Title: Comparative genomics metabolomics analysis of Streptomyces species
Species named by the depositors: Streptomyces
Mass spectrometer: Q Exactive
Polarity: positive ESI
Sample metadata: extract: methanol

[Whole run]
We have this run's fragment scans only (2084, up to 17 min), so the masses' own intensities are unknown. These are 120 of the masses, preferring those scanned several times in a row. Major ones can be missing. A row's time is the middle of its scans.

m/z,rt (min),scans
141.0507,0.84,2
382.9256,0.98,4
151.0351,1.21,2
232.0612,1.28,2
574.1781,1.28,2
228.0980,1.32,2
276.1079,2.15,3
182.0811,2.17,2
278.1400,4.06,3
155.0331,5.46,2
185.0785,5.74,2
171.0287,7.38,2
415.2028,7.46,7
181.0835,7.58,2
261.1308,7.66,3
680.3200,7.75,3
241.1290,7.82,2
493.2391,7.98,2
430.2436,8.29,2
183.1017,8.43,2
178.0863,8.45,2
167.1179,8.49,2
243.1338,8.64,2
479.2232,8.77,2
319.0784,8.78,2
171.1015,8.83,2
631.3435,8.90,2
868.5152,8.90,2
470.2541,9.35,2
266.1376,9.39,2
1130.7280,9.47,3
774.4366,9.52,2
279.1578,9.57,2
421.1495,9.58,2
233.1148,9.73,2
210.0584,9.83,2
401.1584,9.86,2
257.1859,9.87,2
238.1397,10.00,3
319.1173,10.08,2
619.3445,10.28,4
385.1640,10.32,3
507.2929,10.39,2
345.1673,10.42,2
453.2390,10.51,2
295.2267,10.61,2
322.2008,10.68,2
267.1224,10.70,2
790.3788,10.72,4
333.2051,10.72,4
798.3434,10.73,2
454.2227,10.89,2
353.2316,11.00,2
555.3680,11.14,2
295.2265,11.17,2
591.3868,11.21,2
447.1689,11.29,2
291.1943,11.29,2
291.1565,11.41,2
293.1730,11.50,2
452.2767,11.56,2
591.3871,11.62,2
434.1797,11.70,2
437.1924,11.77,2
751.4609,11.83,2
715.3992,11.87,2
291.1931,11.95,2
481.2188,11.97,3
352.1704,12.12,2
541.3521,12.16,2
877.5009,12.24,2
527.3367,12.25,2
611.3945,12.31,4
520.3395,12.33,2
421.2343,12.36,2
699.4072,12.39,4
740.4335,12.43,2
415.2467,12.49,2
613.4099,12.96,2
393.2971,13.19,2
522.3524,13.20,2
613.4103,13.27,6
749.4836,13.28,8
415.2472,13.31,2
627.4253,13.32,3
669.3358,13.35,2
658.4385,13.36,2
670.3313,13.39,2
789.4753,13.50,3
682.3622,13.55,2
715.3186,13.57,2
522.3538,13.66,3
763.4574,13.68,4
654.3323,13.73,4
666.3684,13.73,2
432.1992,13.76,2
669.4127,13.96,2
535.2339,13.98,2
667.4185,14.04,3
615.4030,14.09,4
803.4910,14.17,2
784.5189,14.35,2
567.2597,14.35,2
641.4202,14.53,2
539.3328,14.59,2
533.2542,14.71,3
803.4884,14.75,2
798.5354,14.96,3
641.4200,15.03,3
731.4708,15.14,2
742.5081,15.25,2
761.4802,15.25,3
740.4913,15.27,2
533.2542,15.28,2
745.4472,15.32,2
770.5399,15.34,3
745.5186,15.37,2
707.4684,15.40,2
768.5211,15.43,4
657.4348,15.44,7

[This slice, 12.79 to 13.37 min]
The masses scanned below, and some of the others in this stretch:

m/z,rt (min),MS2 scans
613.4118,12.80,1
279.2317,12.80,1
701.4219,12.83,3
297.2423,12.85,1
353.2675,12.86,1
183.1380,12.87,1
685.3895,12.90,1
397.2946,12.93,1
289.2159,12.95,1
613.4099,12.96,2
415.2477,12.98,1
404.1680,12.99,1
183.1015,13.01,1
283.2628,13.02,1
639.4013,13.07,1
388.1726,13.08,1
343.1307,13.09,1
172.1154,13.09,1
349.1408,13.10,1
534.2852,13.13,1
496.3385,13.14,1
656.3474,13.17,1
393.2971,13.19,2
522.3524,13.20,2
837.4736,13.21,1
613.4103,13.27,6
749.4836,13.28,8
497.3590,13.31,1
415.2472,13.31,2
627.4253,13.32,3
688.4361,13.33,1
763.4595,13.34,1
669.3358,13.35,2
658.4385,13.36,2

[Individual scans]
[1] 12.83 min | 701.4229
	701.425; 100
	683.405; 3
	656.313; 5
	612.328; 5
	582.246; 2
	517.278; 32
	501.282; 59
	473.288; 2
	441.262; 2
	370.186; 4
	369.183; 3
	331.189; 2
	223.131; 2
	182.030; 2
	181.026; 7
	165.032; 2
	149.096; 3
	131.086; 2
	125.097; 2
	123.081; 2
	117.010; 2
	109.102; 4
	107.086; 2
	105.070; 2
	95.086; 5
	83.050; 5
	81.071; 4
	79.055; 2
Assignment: Best ion formula, uncertain: C38H62NaO10+. Estimated probability 0.51.

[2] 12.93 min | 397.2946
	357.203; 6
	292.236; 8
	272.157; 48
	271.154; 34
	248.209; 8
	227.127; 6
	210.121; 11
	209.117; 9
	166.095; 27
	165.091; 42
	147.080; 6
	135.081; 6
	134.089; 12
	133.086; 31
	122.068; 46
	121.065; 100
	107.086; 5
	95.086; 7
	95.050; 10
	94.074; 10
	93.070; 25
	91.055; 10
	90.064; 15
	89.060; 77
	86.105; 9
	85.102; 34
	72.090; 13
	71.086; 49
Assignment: Tentatively nonoxynol 4, CCCCCCCCCc1ccc(OCCOCCOCCOCCO)cc1 or a related isomer (C23H40O5, [M+H]+). Estimated probability 0.51.
Candidates for C23H40O5 [M+H]+, with the chance of each:
nonoxynol 4, CCCCCCCCCc1ccc(OCCOCCOCCOCCO)cc1, p=0.28
CCCCCCC(C)(C)c1ccc(OCCOCCOCCOCCO)cc1, p=0.09
other, p=0.63

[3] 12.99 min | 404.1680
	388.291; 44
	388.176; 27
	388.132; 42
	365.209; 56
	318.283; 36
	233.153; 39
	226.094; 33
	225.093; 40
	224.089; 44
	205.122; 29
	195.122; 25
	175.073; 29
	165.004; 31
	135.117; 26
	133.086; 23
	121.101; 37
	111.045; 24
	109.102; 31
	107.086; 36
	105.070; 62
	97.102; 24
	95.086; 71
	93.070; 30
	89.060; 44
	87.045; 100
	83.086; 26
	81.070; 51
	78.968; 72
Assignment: Ion C19H27NNaO7+, likely [M+Na]+ of C19H27NO7; structure open. Another ion of the same compound would help confirm this. Estimated probability 0.83.

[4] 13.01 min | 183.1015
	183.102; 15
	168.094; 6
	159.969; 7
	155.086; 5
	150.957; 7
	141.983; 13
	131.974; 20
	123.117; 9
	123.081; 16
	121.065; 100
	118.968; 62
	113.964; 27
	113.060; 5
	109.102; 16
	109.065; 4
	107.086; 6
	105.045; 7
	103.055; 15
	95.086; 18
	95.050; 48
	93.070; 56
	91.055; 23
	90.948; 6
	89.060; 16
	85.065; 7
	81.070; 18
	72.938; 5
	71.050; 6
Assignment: [M+H]+ of C10H14O3; best candidate, uncertain: 2-(2-phenoxyethoxy)ethanol, OCCOCCOc1ccccc1. Estimated probability 0.66.
Candidates for C10H14O3 [M+H]+, with the chance of each:
2-(2-phenoxyethoxy)ethanol, OCCOCCOc1ccccc1, p=0.66
other, p=0.34

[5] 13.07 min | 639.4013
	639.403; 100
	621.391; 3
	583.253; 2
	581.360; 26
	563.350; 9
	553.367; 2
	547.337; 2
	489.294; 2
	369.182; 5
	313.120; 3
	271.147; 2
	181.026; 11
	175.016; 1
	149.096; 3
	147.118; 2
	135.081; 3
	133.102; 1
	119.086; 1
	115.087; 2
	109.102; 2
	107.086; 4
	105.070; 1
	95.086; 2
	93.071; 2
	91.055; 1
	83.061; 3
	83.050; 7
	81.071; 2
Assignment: Low-mass fragments fit 149.096 C10H13O+, 135.081 C9H11O+, 107.086 C8H11+, 83.061 C4H7N2+, 83.050 C5H7O+.

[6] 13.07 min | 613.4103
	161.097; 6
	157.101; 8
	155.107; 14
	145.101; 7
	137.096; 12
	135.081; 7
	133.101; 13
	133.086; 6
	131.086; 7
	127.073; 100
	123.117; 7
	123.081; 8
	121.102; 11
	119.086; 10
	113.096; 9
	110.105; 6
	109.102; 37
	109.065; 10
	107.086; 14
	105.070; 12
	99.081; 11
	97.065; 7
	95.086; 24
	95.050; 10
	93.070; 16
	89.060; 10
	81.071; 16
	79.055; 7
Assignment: Best ion formula, uncertain: C37H57O7+. Estimated probability 0.76.

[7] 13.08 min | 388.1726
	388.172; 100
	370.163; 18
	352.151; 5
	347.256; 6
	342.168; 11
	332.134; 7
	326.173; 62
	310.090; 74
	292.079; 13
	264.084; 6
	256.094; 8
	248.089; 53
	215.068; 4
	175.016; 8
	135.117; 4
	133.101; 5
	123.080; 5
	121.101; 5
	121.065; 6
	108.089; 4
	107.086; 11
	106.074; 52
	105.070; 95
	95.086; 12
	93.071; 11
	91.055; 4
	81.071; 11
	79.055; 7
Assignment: Ion C19H27NNaO6+, likely [M+Na]+ of C19H27NO6; structure open. This scan alone may not settle the call. Estimated probability 0.89.
Candidates for C19H27NO6 [M+Na]+, with the chance of each:
Harzianic acid, CCCC=CC=CC(O)=C1C(=O)C(CC(O)(C(=O)O)C(C)C)N(C)C1=O, p=0.36
other, p=0.64

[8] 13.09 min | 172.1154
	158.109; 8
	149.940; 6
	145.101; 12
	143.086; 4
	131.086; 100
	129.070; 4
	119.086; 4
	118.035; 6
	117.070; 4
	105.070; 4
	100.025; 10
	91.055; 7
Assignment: Best ion formula, uncertain: C9H18NS+. This spectrum alone may not be enough to confirm it. Much of the strong signal is not assigned to this ion.

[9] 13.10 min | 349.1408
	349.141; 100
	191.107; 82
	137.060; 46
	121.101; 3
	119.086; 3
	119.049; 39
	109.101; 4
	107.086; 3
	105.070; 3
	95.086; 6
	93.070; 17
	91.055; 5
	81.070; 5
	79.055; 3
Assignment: Ranked ion formulas (unconfirmed): C15H26O7P+, score 0.42; C20H22NaO4+, score 0.10. Low-mass fragments fit 109.101 C8H13+, 95.086 C7H11+, 93.070 C7H9+, 91.055 C7H7+, 81.070 C6H9+.

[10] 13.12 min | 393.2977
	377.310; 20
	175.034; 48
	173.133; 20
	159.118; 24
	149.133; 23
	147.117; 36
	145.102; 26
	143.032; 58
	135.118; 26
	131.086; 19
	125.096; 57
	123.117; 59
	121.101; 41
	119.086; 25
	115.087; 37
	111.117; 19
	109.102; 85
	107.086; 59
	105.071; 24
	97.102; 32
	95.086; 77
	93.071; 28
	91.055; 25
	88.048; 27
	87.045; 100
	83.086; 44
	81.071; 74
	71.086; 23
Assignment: Best ion formula, uncertain: C22H42NaO4+. This spectrum alone may not be enough to confirm it. Estimated probability 0.57.
Candidates for C22H42O4 [M+Na]+, with the chance of each:
Dioctyl adipate, CCCCCCCCOC(=O)CCCCC(=O)OCCCCCCCC, p=0.12
Di(2-ethylhexyl) adipate, CCCCC(CC)COC(=O)CCCCC(=O)OCC(CC)CCCC, p=0.03
other, p=0.85

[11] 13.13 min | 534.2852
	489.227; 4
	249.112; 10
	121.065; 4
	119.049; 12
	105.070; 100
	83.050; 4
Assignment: Ranked ion formulas (unconfirmed): C32H40NO6+, score 0.82. Low-mass fragments fit 105.070 C8H9+.

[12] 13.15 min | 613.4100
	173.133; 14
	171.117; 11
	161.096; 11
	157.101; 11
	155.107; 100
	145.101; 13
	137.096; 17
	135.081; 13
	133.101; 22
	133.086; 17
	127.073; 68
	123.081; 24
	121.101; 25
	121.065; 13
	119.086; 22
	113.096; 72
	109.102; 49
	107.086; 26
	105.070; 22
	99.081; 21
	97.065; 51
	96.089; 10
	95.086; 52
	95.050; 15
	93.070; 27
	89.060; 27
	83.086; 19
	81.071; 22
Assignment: Best ion formula, uncertain: C37H57O7+. Estimated probability 0.76.

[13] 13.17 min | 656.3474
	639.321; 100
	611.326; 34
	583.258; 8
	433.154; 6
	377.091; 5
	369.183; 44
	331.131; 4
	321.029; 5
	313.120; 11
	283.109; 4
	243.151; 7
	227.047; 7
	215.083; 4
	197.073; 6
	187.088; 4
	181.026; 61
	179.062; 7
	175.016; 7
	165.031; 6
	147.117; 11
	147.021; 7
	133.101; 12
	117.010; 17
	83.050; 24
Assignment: Low-mass fragments fit 147.117 C11H15+, 133.101 C10H13+, 83.050 C5H7O+.

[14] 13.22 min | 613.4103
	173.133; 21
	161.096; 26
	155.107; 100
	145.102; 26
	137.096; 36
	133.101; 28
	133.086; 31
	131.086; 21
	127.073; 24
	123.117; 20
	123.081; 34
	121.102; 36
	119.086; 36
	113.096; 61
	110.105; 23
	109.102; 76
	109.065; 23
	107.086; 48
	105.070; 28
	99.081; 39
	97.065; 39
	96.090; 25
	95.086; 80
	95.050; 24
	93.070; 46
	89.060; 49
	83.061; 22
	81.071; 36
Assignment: Best ion formula, uncertain: C37H57O7+. Estimated probability 0.76.

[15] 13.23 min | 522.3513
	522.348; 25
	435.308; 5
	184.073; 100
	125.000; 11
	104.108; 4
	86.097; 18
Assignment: Ranked ion formulas (unconfirmed): C26H49N3NaO6+, score 0.20. Low-mass fragments fit 86.097 C5H12N+.

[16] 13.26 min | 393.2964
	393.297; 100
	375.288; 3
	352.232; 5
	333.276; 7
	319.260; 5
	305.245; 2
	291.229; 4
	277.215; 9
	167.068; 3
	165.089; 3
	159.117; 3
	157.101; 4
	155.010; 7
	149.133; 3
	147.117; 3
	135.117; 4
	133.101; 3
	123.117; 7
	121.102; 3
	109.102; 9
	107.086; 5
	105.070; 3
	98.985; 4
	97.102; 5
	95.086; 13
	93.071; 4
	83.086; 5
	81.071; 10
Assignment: Best ion formula, uncertain: C22H42NaO4+. Estimated probability 0.59.

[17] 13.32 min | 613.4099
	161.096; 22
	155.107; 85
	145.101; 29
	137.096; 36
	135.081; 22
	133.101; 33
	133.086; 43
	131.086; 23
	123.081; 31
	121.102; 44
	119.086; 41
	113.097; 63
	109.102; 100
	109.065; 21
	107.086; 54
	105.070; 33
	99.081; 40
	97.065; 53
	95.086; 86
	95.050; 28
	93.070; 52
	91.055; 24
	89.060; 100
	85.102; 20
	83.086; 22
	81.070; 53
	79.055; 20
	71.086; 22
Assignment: Best ion formula, uncertain: C37H57O7+. Estimated probability 0.77.

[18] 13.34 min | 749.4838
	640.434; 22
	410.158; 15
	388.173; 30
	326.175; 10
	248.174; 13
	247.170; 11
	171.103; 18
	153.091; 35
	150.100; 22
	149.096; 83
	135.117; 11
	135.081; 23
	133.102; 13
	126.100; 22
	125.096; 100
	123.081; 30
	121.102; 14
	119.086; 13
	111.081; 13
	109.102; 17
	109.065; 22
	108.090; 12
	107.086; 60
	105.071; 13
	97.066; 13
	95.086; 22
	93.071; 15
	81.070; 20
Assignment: The ion is C42H69O11+. This scan alone may not settle the call. Estimated probability 0.94.

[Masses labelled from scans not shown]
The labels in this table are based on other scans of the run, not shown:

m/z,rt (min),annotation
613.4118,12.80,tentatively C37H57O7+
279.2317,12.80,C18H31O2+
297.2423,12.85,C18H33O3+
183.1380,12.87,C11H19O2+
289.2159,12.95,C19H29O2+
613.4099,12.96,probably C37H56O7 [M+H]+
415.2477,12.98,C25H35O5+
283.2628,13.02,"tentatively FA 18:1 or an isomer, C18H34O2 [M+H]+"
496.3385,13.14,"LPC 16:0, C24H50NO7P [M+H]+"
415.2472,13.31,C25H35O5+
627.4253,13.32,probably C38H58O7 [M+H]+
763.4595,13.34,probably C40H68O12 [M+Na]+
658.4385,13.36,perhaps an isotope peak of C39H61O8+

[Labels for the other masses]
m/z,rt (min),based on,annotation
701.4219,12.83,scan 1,tentatively C38H62NaO10+
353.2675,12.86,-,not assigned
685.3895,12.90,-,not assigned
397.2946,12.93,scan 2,"tentatively nonoxynol 4 or an isomer, C23H40O5 [M+H]+, usually a lab contaminant"
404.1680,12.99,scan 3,probably C19H27NO7 [M+Na]+
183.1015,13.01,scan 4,"tentatively 2-(2-phenoxyethoxy)ethanol, C10H14O3 [M+H]+, usually a lab contaminant"
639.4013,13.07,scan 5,not assigned
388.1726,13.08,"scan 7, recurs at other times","probably C19H27NO6 [M+Na]+ (perhaps background, or a peak's tail)"
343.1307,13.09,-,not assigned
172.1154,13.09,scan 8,tentatively C9H18NS+ (the spectrum may be mixed)
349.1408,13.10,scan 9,not assigned
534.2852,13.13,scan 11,not assigned
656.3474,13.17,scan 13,not assigned
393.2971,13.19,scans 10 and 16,tentatively C22H42NaO4+
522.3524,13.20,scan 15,not assigned
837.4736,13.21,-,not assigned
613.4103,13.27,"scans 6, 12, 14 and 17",tentatively C37H57O7+
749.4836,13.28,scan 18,probably C42H69O11+
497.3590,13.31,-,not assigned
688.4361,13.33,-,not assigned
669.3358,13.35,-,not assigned